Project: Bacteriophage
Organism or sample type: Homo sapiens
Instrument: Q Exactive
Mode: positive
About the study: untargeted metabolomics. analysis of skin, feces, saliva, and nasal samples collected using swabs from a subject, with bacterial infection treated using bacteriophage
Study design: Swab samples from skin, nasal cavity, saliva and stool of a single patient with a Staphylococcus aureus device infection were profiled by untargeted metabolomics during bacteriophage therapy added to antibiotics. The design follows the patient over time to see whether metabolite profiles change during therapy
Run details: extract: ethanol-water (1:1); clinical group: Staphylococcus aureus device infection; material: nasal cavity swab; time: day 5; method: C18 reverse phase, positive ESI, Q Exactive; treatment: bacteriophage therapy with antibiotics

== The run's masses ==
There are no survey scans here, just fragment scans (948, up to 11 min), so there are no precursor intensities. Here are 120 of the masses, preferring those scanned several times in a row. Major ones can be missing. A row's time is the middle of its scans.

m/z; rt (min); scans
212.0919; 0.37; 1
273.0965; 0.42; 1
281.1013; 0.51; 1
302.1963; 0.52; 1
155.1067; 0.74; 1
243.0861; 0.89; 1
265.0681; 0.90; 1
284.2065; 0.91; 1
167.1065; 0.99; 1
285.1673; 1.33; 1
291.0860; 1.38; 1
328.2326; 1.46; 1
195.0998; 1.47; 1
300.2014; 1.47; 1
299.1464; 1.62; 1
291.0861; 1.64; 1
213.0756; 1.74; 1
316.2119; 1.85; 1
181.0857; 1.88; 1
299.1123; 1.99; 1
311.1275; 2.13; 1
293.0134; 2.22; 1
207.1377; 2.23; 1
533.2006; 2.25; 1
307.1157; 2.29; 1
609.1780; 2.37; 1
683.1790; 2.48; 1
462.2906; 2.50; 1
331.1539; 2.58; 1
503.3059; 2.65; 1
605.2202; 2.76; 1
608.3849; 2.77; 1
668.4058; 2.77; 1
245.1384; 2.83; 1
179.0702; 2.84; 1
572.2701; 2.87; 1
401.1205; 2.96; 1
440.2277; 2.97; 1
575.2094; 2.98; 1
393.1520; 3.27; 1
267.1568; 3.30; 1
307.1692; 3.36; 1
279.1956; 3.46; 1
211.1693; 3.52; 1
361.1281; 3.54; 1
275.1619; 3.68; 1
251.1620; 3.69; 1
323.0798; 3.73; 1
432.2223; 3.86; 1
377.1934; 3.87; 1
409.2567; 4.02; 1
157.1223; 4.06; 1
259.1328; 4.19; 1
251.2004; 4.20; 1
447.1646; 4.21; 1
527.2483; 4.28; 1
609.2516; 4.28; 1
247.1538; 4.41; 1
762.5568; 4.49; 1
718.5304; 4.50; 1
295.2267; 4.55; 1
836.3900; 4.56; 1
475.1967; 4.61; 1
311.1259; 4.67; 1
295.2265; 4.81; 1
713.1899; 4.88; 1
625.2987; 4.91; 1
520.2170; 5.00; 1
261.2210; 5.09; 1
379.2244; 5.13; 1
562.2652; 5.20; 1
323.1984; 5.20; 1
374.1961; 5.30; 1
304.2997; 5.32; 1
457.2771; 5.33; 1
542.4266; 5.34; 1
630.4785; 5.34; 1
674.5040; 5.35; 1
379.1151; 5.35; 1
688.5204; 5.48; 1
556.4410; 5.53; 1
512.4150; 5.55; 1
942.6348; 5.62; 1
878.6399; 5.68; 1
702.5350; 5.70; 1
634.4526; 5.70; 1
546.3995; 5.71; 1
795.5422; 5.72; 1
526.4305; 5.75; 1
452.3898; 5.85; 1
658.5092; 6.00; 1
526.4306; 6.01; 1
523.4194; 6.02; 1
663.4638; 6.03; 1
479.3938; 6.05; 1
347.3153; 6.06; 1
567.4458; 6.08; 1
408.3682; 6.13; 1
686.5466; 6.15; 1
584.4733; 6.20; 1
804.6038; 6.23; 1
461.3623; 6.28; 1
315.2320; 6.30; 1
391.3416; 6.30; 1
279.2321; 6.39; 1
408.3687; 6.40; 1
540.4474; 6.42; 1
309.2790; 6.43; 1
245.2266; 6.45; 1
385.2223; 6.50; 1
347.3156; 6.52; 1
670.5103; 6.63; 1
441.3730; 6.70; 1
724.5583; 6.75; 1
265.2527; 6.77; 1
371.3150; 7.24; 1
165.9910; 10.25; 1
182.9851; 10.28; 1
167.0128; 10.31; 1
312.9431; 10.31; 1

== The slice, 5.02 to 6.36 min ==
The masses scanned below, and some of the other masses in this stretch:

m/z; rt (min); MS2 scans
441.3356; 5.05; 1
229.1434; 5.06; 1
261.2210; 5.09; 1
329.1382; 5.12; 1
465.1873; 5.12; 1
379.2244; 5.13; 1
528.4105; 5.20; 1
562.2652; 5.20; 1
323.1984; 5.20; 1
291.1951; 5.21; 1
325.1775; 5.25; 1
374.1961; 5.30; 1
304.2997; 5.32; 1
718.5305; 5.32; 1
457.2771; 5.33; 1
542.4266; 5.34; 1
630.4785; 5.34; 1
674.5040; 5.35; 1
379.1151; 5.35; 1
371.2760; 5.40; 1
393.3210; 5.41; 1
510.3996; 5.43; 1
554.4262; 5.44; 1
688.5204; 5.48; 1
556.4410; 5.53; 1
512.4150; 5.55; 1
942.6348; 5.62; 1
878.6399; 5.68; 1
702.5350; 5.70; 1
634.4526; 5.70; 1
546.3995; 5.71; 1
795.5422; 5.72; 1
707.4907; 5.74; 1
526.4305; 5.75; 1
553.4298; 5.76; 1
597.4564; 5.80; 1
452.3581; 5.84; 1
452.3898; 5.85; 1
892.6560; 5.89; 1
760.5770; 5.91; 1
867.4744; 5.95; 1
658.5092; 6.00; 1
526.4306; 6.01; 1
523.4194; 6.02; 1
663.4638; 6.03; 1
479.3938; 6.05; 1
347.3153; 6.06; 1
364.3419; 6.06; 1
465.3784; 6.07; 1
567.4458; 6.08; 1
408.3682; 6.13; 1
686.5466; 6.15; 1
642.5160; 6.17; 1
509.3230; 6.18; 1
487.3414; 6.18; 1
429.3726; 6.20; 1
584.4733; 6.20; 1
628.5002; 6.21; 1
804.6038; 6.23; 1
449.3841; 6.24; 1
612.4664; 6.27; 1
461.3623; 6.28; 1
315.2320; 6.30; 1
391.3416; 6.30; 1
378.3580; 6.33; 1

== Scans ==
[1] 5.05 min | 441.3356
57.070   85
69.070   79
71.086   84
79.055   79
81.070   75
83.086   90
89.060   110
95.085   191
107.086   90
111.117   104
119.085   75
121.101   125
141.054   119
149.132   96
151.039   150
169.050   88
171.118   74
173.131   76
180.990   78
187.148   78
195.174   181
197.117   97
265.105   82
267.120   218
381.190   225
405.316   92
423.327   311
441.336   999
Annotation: Ion formula C29H45O3+; adduct and structure open.
Peaks:
- 57.070 C4H9+
- 69.070 C5H9+
- 71.086 C5H11+
- 79.055 C6H7+
- 81.070 C6H9+
- 83.086 C6H11+
- 95.085 C7H11+
- 107.086 C8H11+
- 111.117 C8H15+
- 119.085 C9H11+
- 121.101 C9H13+
- 141.054 C7H9O3+
- 149.132 C11H17+
- 151.039 C8H7O3+
- 171.118 C13H15+
- 187.148 C14H19+
- 195.174 C13H23O+
- 197.117 C11H17O3+
- 405.316 C29H41O+ (loss of 2 H2O)
- 423.327 C29H43O2+ (loss of H2O)
- 441.336 C29H45O3+ precursor

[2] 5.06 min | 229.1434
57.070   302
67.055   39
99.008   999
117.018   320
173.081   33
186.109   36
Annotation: C12H21O4+; most likely C12H20O4 as [M+H]+. No structure assigned. Class: Fatty Acyls.
Peaks:
- 57.070 C4H9+
- 99.008 C4H3O3+
- 117.018 C4H5O4+

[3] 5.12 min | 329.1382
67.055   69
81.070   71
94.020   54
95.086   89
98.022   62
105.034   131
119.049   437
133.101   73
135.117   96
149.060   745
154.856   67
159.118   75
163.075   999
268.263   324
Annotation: Ion formula C19H21O5+; adduct and structure open. Class: Benzene and substituted derivatives.
Peaks:
- 67.055 C5H7+
- 81.070 C6H9+
- 95.086 C7H11+
- 105.034 C7H5O+
- 119.049 C8H7O+
- 133.101 C10H13+
- 135.117 C10H15+
- 149.060 C9H9O2+
- 159.118 C12H15+
- 163.075 C10H11O2+

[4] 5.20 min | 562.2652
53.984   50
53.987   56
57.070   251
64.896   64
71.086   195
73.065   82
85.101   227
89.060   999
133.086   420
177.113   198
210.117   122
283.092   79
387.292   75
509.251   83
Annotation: By mass alone: 133.086 C6H13O3+, 89.060 C4H9O2+, 85.101 C6H13+, 73.065 C4H9O+, 71.086 C5H11+, 57.070 C4H9+. Often a marker: 133.086 (polyethylene glycol unit), 89.060 (polyethylene glycol unit); isomers are possible. No formula scored well. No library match.

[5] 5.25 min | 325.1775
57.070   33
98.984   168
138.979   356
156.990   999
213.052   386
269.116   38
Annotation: C14H30O6P+; most likely C14H29O6P as [M+H]+. No structure assigned. Class: Organic phosphonic acids and derivatives.
Peaks:
- 98.984 H4O4P+
- 138.979 C2H4O5P+
- 156.990 C2H6O6P+
- 213.052 C6H14O6P+

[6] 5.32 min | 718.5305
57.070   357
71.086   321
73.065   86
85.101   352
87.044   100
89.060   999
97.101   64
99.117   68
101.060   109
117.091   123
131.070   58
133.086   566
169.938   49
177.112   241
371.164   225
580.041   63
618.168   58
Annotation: C35H76NO13+; most likely C35H72O13 as [M+NH4]+. No structure assigned. Class: Organooxygen compounds.
Peaks:
- 57.070 C4H9+
- 71.086 C5H11+
- 73.065 C4H9O+
- 85.101 C6H13+
- 87.044 C4H7O2+
- 89.060 C4H9O2+
- 97.101 C7H13+
- 99.117 C7H15+
- 101.060 C5H9O2+
- 117.091 C6H13O2+
- 131.070 C6H11O3+
- 133.086 C6H13O3+
- 177.112 C8H17O4+
Possible structures for C35H72O13 [M+NH4]+ (probability):
- CCCCCCCCCCCOCCOCCOCCOCCOCCOCCOCCOCCOCCOCCOCCOCCO (0.48)
- other (0.52)

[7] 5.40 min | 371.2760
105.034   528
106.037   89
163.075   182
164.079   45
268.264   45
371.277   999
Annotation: Tentative composition C19H40NaO5+. This ion alone may not settle the call.

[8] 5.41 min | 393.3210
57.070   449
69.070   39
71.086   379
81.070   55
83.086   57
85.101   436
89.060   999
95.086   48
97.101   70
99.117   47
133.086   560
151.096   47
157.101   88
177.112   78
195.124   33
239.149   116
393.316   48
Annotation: [M+H]+ of C21H44O6; probably 2-[2-[2-[2-(2-undecoxyethoxy)ethoxy]ethoxy]ethoxy]ethanol, CCCCCCCCCCCOCCOCCOCCOCCOCCO or a near isomer. Class: Organooxygen compounds.
Peaks:
- 57.070 C4H9+
- 71.086 C5H11+
- 81.070 C6H9+
- 83.086 C6H11+
- 85.101 C6H13+
- 95.086 C7H11+
- 97.101 C7H13+
- 99.117 C7H15+
- 151.096 C6H15O4+
- 157.101 C12H13+
- 239.149 C10H23O6+

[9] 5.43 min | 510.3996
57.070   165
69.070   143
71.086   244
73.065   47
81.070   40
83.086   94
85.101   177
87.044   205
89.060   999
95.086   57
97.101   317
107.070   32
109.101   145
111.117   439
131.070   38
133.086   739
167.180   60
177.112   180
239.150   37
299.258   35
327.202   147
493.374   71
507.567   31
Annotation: C26H56NO8+; most likely C26H52O8 as [M+NH4]+. No structure assigned. Class: Organooxygen compounds.
Peaks:
- 57.070 C4H9+
- 69.070 C5H9+
- 71.086 C5H11+
- 73.065 C4H9O+
- 81.070 C6H9+
- 83.086 C6H11+
- 85.101 C6H13+
- 87.044 C4H7O2+
- 89.060 C4H9O2+
- 95.086 C7H11+
- 97.101 C7H13+
- 109.101 C8H13+
- 111.117 C8H15+
- 133.086 C6H13O3+
- 167.180 C12H23+
- 177.112 C8H17O4+
- 327.202 C14H31O8+
- 493.374 C26H53O8+ (loss of NH3)
Possible structures for C26H52O8 [M+NH4]+ (probability):
- CCCCCCCCC=CCCOCCOCCOCCOCCOCCOCCOCCO (in silico) (0.12)
- 2-decyl-1,4,7,10,13,16,19,22-octaoxacyclotetracosane, CCCCCCCCCCC1COCCOCCOCCOCCOCCOCCOCCO1 (0.05)
- other (0.83)

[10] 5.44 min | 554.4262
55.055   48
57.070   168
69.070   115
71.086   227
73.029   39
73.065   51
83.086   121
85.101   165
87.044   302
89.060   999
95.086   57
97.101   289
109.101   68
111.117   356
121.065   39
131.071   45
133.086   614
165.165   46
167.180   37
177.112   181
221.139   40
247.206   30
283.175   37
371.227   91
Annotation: C28H60NO9+; most likely C28H56O9 as [M+NH4]+. No structure assigned. Class: Organooxygen compounds.
Peaks:
- 55.055 C4H7+
- 57.070 C4H9+
- 69.070 C5H9+
- 71.086 C5H11+
- 73.065 C4H9O+
- 83.086 C6H11+
- 85.101 C6H13+
- 87.044 C4H7O2+
- 89.060 C4H9O2+
- 95.086 C7H11+
- 97.101 C7H13+
- 109.101 C8H13+
- 111.117 C8H15+
- 131.071 C6H11O3+
- 133.086 C6H13O3+
- 165.165 C12H21+
- 177.112 C8H17O4+
- 221.139 C10H21O5+
- 371.227 C16H35O9+
Possible structures for C28H56O9 [M+NH4]+ (probability):
- CCCCCCC=CCCCCOCCOCCOCCOCCOCCOCCOCCOCCO (0.27)
- OCCOCCOCCOCCOCCOCCOCCOCCOC1CCCCCCCCCCC1 (in silico) (0.09)
- other (0.64)

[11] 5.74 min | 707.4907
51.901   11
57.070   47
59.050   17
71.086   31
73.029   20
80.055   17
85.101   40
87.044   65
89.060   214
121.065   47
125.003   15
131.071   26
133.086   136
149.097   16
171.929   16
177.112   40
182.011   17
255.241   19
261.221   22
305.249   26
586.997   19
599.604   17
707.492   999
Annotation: C35H72NaO12+; most likely C35H72O12 as [M+Na]+. No structure assigned. Class: Organooxygen compounds. This ion alone may not settle the call.
Peaks:
- 57.070 C4H9+
- 59.050 C3H7O+
- 71.086 C5H11+
- 73.029 C3H5O2+
- 85.101 C6H13+
- 87.044 C4H7O2+
- 89.060 C4H9O2+
- 121.065 C8H9O+
- 131.071 C6H11O3+
- 133.086 C6H13O3+
- 149.097 C10H13O+
- 177.112 C8H17O4+
- 261.221 C18H29O+
- 305.249 C20H33O2+
- 707.492 C35H72NaO12+ precursor

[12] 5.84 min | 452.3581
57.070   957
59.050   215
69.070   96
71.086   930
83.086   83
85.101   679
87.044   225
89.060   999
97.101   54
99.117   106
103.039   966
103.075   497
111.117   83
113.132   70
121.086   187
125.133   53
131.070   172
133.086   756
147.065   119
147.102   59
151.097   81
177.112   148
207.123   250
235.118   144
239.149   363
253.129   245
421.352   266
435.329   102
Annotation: C23H50NO7+; most likely C23H46O7 as [M+NH4]+. No structure assigned. Class: Carboxylic acids and derivatives.
Peaks:
- 57.070 C4H9+
- 59.050 C3H7O+
- 69.070 C5H9+
- 71.086 C5H11+
- 83.086 C6H11+
- 85.101 C6H13+
- 87.044 C4H7O2+
- 89.060 C4H9O2+
- 97.101 C7H13+
- 99.117 C7H15+
- 103.039 C4H7O3+
- 103.075 C5H11O2+
- 111.117 C8H15+
- 113.132 C8H17+
- 121.086 C5H13O3+
- 125.133 C9H17+
- 131.070 C6H11O3+
- 133.086 C6H13O3+
- 147.065 C6H11O4+
- 147.102 C7H15O3+
- 151.097 C6H15O4+
- 177.112 C8H17O4+
- 207.123 C9H19O5+
- 235.118 C10H19O6+
- 239.149 C10H23O6+
- 253.129 C10H21O7+

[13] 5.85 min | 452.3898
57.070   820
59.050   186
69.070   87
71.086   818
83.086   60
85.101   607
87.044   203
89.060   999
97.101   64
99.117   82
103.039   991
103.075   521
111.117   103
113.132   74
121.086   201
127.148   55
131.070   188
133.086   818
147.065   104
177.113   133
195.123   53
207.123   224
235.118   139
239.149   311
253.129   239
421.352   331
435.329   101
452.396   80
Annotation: By mass alone: 133.086 C6H13O3+, 131.070 C6H11O3+, 127.148 C9H19+, 121.086 C5H13O3+, 113.132 C8H17+, 111.117 C8H15+, 103.075 C5H11O2+, 103.039 C4H7O3+, 99.117 C7H15+, 97.101 C7H13+, 89.060 C4H9O2+, 87.044 C4H7O2+, 85.101 C6H13+, 83.086 C6H11+, 71.086 C5H11+, 69.070 C5H9+, 59.050 C3H7O+, 57.070 C4H9+. Often a marker: 133.086 (polyethylene glycol unit), 89.060 (polyethylene glycol unit); isomers are possible. No formula scored well. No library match.

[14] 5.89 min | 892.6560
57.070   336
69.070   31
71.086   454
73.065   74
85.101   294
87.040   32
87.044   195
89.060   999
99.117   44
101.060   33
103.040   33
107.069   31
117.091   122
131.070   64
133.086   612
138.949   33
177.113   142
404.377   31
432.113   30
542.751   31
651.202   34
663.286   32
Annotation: C44H94NO16+; most likely C44H90O16 as [M+NH4]+. No structure assigned. Class: Organooxygen compounds.
Peaks:
- 57.070 C4H9+
- 71.086 C5H11+
- 73.065 C4H9O+
- 85.101 C6H13+
- 87.044 C4H7O2+
- 89.060 C4H9O2+
- 99.117 C7H15+
- 117.091 C6H13O2+
- 131.070 C6H11O3+
- 133.086 C6H13O3+
- 177.113 C8H17O4+

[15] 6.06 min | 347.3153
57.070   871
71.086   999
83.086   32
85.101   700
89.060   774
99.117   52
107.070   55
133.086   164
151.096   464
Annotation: Ion formula C20H43O4+; adduct and structure open. Class: Organooxygen compounds.
Peaks:
- 57.070 C4H9+
- 71.086 C5H11+
- 85.101 C6H13+
- 99.117 C7H15+
- 107.070 C4H11O3+
- 151.096 C6H15O4+

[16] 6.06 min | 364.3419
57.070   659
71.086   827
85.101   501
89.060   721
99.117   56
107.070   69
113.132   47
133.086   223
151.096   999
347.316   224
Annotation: C20H46NO4+; most likely C20H42O4 as [M+NH4]+. No structure assigned. Class: Organooxygen compounds.
Peaks:
- 57.070 C4H9+
- 71.086 C5H11+
- 85.101 C6H13+
- 99.117 C7H15+
- 107.070 C4H11O3+
- 113.132 C8H17+
- 151.096 C6H15O4+
- 347.316 C20H43O4+ (loss of NH3)
Possible structures for C20H42O4 [M+NH4]+ (probability):
- 2-[2-(2-tetradecoxyethoxy)ethoxy]ethanol, CCCCCCCCCCCCCCOCCOCCOCCO (0.44)
- other (0.56)

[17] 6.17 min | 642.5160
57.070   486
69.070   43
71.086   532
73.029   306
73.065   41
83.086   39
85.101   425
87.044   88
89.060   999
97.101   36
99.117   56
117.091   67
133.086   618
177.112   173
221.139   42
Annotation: C33H72NO10+; most likely C33H68O10 as [M+NH4]+. No structure assigned. Class: Organooxygen compounds.
Peaks:
- 57.070 C4H9+
- 69.070 C5H9+
- 71.086 C5H11+
- 73.029 C3H5O2+
- 73.065 C4H9O+
- 85.101 C6H13+
- 87.044 C4H7O2+
- 89.060 C4H9O2+
- 99.117 C7H15+
- 117.091 C6H13O2+
- 133.086 C6H13O3+
- 177.112 C8H17O4+
- 221.139 C10H21O5+

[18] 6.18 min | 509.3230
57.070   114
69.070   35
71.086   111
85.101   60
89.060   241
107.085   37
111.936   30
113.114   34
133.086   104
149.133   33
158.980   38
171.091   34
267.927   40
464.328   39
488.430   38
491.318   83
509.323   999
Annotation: C30H46NaO5+; most likely C30H46O5 as [M+Na]+. No structure assigned. This ion alone may not settle the call.
Peaks:
- 57.070 C4H9+
- 69.070 C5H9+
- 71.086 C5H11+
- 85.101 C6H13+
- 107.085 C8H11+
- 149.133 C11H17+
- 464.328 C29H45NaO3+•
- 509.323 C30H46NaO5+ precursor

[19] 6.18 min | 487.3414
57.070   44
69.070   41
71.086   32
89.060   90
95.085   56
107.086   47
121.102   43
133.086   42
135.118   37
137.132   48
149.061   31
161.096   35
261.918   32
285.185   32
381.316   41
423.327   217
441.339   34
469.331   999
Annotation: Appears at about the same time as scan 18, and together they fit one molecule, C30H46O5, as [M+Na]+ there and [M+H]+ here. That would make the ion C30H47O5+.
Peaks:
- 57.070 C4H9+
- 69.070 C5H9+
- 95.085 C7H11+
- 107.086 C8H11+
- 121.102 C9H13+
- 137.132 C10H17+
- 381.316 C27H41O+
- 423.327 C29H43O2+ (loss of CH2O2 + H2O)
- 469.331 C30H45O4+ (loss of H2O)

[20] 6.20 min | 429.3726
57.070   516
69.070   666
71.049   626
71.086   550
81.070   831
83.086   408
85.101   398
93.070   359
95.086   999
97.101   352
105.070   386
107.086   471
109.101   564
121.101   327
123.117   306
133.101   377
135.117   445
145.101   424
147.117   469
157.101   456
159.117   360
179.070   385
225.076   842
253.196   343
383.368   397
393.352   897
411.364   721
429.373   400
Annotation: Ion formula C29H49O2+; adduct and structure open.
Peaks:
- 57.070 C4H9+
- 69.070 C5H9+
- 71.049 C4H7O+
- 71.086 C5H11+
- 81.070 C6H9+
- 83.086 C6H11+
- 85.101 C6H13+
- 93.070 C7H9+
- 95.086 C7H11+
- 97.101 C7H13+
- 105.070 C8H9+
- 107.086 C8H11+
- 109.101 C8H13+
- 121.101 C9H13+
- 123.117 C9H15+
- 133.101 C10H13+
- 135.117 C10H15+
- 145.101 C11H13+
- 147.117 C11H15+
- 157.101 C12H13+
- 159.117 C12H15+
- 383.368 C28H47+ (loss of CH2O2)
- 393.352 C29H45+ (loss of 2 H2O)
- 411.364 C29H47O+ (loss of H2O)
- 429.373 C29H49O2+ precursor
Possible structures for C29H48O2 [M+H]+ (probability):
- 1alpha-Hydroxyvitamin D5, C=C1C(=CC=C2CCCC3(C)C2CCC3C(C)CCC(CC)C(C)C)CC(O)CC1O (0.08)
- CCC(CCC(C)C1CCC2C3C(C=O)=C4CC(O)CCC4(C)C3CCC12C)C(C)C (0.07)
- CCC(CCC(C)C1CCC2C3CCC45OC4C(=O)CCC5(C)C3CCC12C)C(C)C (0.04)
- CCC(CCC(C)C1CCC2C3CC(=O)C4(O)CC=CCC4(C)C3CCC12C)C(C)C (0.04)
- CCC(CCC(C)C1CCC2C3=CC4OC45CC(O)CCC5(C)C3CCC21C)C(C)C (0.03)
- other (0.74)

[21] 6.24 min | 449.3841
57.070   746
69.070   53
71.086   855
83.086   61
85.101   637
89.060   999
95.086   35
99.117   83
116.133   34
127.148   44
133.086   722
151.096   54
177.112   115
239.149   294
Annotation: [M+H]+ of C25H52O6; a weak lead is CCCCCCCCCCCCCCCOCCOCCOCCOCCOCCO or something close to it. Class: Organooxygen compounds.
Peaks:
- 57.070 C4H9+
- 69.070 C5H9+
- 71.086 C5H11+
- 83.086 C6H11+
- 85.101 C6H13+
- 99.117 C7H15+
- 127.148 C9H19+
- 151.096 C6H15O4+
- 239.149 C10H23O6+

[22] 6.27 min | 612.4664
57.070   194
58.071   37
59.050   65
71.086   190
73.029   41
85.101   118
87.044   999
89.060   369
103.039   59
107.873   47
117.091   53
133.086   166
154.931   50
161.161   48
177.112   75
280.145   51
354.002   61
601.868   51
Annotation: [M+NH4]+ of C31H62O10; a weak lead is CCCCCCCCCCCCCOCCOCCOCCOCCOCCOCCOCCOCCOC(C)=O or something close to it. Class: Carboxylic acids and derivatives.
Peaks:
- 57.070 C4H9+
- 59.050 C3H7O+
- 71.086 C5H11+
- 73.029 C3H5O2+
- 85.101 C6H13+
- 87.044 C4H7O2+
- 89.060 C4H9O2+
- 103.039 C4H7O3+
- 117.091 C6H13O2+
- 133.086 C6H13O3+
- 177.112 C8H17O4+

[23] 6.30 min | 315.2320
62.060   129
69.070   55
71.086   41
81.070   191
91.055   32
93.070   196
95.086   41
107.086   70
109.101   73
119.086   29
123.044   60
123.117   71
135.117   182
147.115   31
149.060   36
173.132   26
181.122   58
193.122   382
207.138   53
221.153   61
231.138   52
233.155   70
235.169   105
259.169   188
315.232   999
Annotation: C21H31O2+; most likely C21H30O2 as [M+H]+. No structure assigned.
Peaks:
- 69.070 C5H9+
- 71.086 C5H11+
- 81.070 C6H9+
- 91.055 C7H7+
- 93.070 C7H9+
- 95.086 C7H11+
- 107.086 C8H11+
- 109.101 C8H13+
- 119.086 C9H11+
- 123.044 C7H7O2+
- 123.117 C9H15+
- 135.117 C10H15+
- 149.060 C9H9O2+
- 173.132 C13H17+
- 181.122 C11H17O2+
- 193.122 C12H17O2+
- 207.138 C13H19O2+
- 221.153 C14H21O2+ (loss of C7H10)
- 231.138 C15H19O2+ (loss of C6H12)
- 233.155 C15H21O2+ (loss of C6H10)
- 235.169 C15H23O2+ (loss of C6H8)
- 259.169 C17H23O2+ (loss of C4H8)
- 315.232 C21H31O2+ precursor
Possible structures for C21H30O2 [M+H]+ (probability):
- delta9-Tetrahydrocannabinol, CCCCCc1cc(O)c2c(c1)OC(C)(C)C1CCC(C)=CC21 (0.20)
- Cannabidiol, C=C(C)C1CCC(C)=CC1c1c(O)cc(CCCCC)cc1O (0.19)
- Isotetrahydrocannabinol, C=C(C)C1CCC2(C)CC1c1c(O)cc(CCCCC)cc1O2 (0.04)
- C=C(C)C1CCC=C(C)C1c1c(O)cc(CCCCC)cc1O (0.04)
- CC=CC1CCC(C)=CC1c1c(O)cc(CCCCC)cc1O (0.04)
- other (0.49)

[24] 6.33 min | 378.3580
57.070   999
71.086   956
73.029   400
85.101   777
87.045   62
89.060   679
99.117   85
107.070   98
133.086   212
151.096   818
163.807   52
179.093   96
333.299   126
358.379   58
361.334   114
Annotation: [M+NH4]+ of C21H44O4; a weak lead is 2-[2-(2-pentadecoxyethoxy)ethoxy]ethanol, CCCCCCCCCCCCCCCOCCOCCOCCO or something close to it. Class: Organooxygen compounds.
Peaks:
- 57.070 C4H9+
- 71.086 C5H11+
- 73.029 C3H5O2+
- 85.101 C6H13+
- 87.045 C4H7O2+
- 99.117 C7H15+
- 107.070 C4H11O3+
- 151.096 C6H15O4+
- 333.299 C19H41O4+ (loss of C2H7N)

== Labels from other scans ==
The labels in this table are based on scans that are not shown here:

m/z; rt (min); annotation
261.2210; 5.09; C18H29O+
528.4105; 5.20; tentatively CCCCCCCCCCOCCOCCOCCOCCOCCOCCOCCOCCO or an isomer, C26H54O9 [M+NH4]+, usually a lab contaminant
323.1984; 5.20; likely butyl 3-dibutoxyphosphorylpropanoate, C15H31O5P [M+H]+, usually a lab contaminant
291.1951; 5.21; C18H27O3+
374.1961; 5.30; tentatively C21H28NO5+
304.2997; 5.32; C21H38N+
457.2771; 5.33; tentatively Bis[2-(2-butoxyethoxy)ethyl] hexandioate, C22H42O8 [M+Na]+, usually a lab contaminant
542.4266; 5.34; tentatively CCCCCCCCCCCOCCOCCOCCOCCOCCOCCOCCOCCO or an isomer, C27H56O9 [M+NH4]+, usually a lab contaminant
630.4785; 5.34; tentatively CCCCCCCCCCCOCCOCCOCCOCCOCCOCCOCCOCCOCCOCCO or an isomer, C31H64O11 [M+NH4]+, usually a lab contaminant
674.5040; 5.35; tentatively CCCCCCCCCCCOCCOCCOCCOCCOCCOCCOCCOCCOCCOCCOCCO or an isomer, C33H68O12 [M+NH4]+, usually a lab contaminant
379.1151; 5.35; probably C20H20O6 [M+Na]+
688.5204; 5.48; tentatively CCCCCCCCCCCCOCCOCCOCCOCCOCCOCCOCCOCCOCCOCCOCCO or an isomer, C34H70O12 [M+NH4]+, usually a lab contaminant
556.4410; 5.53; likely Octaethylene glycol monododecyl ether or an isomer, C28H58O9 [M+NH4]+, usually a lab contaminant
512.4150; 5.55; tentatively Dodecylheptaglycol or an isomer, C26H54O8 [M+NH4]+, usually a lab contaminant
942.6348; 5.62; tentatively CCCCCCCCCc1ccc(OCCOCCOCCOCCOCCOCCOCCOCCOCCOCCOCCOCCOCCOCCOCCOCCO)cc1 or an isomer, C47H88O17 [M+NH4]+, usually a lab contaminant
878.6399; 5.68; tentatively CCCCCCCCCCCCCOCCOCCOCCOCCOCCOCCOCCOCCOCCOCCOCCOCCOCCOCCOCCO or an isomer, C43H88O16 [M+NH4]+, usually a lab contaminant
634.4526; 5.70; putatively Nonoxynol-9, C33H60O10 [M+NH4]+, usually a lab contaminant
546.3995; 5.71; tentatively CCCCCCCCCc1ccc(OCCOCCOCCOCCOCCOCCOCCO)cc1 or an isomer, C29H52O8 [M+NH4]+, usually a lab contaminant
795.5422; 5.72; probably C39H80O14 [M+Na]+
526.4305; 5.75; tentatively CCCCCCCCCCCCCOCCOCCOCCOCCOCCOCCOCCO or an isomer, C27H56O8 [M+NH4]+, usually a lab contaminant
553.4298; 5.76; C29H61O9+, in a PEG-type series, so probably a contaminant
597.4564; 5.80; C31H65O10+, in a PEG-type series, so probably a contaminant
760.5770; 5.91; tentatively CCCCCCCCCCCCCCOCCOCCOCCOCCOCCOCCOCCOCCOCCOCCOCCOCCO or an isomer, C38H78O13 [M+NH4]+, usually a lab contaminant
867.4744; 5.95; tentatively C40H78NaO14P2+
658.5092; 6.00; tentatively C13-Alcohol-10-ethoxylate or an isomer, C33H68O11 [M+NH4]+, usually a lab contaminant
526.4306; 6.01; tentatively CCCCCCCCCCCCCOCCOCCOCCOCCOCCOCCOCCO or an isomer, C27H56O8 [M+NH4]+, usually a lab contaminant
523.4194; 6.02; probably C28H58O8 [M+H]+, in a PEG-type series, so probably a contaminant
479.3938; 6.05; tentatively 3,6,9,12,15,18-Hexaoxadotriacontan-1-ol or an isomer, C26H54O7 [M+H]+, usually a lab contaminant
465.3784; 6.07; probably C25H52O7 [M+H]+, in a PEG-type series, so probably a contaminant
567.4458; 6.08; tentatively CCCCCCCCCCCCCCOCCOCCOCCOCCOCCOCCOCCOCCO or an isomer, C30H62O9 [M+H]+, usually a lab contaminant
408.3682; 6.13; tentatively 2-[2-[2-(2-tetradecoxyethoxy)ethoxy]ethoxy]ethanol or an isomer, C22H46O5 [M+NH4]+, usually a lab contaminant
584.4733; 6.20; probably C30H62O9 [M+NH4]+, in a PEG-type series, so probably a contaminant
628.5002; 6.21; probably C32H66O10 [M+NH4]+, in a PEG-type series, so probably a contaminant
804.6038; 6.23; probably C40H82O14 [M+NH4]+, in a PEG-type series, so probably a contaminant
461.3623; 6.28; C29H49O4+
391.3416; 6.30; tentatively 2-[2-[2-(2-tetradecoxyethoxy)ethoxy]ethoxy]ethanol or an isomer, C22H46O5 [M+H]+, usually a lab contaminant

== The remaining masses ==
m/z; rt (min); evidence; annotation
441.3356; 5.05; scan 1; C29H45O3+
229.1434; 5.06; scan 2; probably C12H20O4 [M+H]+
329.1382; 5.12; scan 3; C19H21O5+
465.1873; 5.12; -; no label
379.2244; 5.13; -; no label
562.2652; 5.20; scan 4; no label
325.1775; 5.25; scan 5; probably C14H29O6P [M+H]+
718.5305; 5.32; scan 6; probably C35H72O13 [M+NH4]+, in a PEG-type series, so probably a contaminant
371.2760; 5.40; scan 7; tentatively C19H40NaO5+
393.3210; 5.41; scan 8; likely 2-[2-[2-[2-(2-undecoxyethoxy)ethoxy]ethoxy]ethoxy]ethanol or an isomer, C21H44O6 [M+H]+, usually a lab contaminant
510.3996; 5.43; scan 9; probably C26H52O8 [M+NH4]+
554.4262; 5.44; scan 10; probably C28H56O9 [M+NH4]+
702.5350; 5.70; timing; probably [M+NH4]+ of the molecule that gives 707.4907 (C35H72O12)
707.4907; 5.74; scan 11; probably C35H72O12 [M+Na]+
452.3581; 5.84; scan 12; probably C23H46O7 [M+NH4]+
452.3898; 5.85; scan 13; no label
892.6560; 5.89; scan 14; probably C44H90O16 [M+NH4]+, in a PEG-type series, so probably a contaminant
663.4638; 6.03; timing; probably [M+Na]+ of the molecule that gives 658.5092 (tentatively C13-Alcohol-10-ethoxylate or an isomer), usually a lab contaminant
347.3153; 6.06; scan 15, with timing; probably [M+H]+ of the molecule that gives 364.3419 (C20H42O4), in a PEG-type series, so probably a contaminant
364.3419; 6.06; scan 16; probably C20H42O4 [M+NH4]+, in a PEG-type series, so probably a contaminant
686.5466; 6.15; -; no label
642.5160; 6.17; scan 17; probably C33H68O10 [M+NH4]+, in a PEG-type series, so probably a contaminant
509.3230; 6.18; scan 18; probably C30H46O5 [M+Na]+
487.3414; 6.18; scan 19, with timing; C30H47O5+, though it may just be [M+K]+ of the molecule that gives 449.3841 (tentatively CCCCCCCCCCCCCCCOCCOCCOCCOCCOCCO or an isomer), usually a lab contaminant
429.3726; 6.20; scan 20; C29H49O2+
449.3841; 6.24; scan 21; tentatively CCCCCCCCCCCCCCCOCCOCCOCCOCCOCCO or an isomer, C25H52O6 [M+H]+, usually a lab contaminant
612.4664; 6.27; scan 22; tentatively CCCCCCCCCCCCCOCCOCCOCCOCCOCCOCCOCCOCCOC(C)=O or an isomer, C31H62O10 [M+NH4]+, usually a lab contaminant
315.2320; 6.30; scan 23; probably C21H30O2 [M+H]+
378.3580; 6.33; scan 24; tentatively 2-[2-(2-pentadecoxyethoxy)ethoxy]ethanol or an isomer, C21H44O4 [M+NH4]+, usually a lab contaminant

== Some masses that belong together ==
- At 5.74 min, 2 masses probably come from one molecule, C35H72O12: 707.4907 [M+Na]+ and 702.5350 [M+NH4]+.
- At 6.00 min, 2 masses probably come from one molecule, tentatively C13-Alcohol-10-ethoxylate or an isomer (C33H68O11), usually a lab contaminant: 658.5092 [M+NH4]+ and 663.4638 [M+Na]+.
- At 6.06 min, 2 masses probably come from one molecule, C20H42O4, in a PEG-type series, so probably a contaminant: 364.3419 [M+NH4]+ and 347.3153 [M+H]+.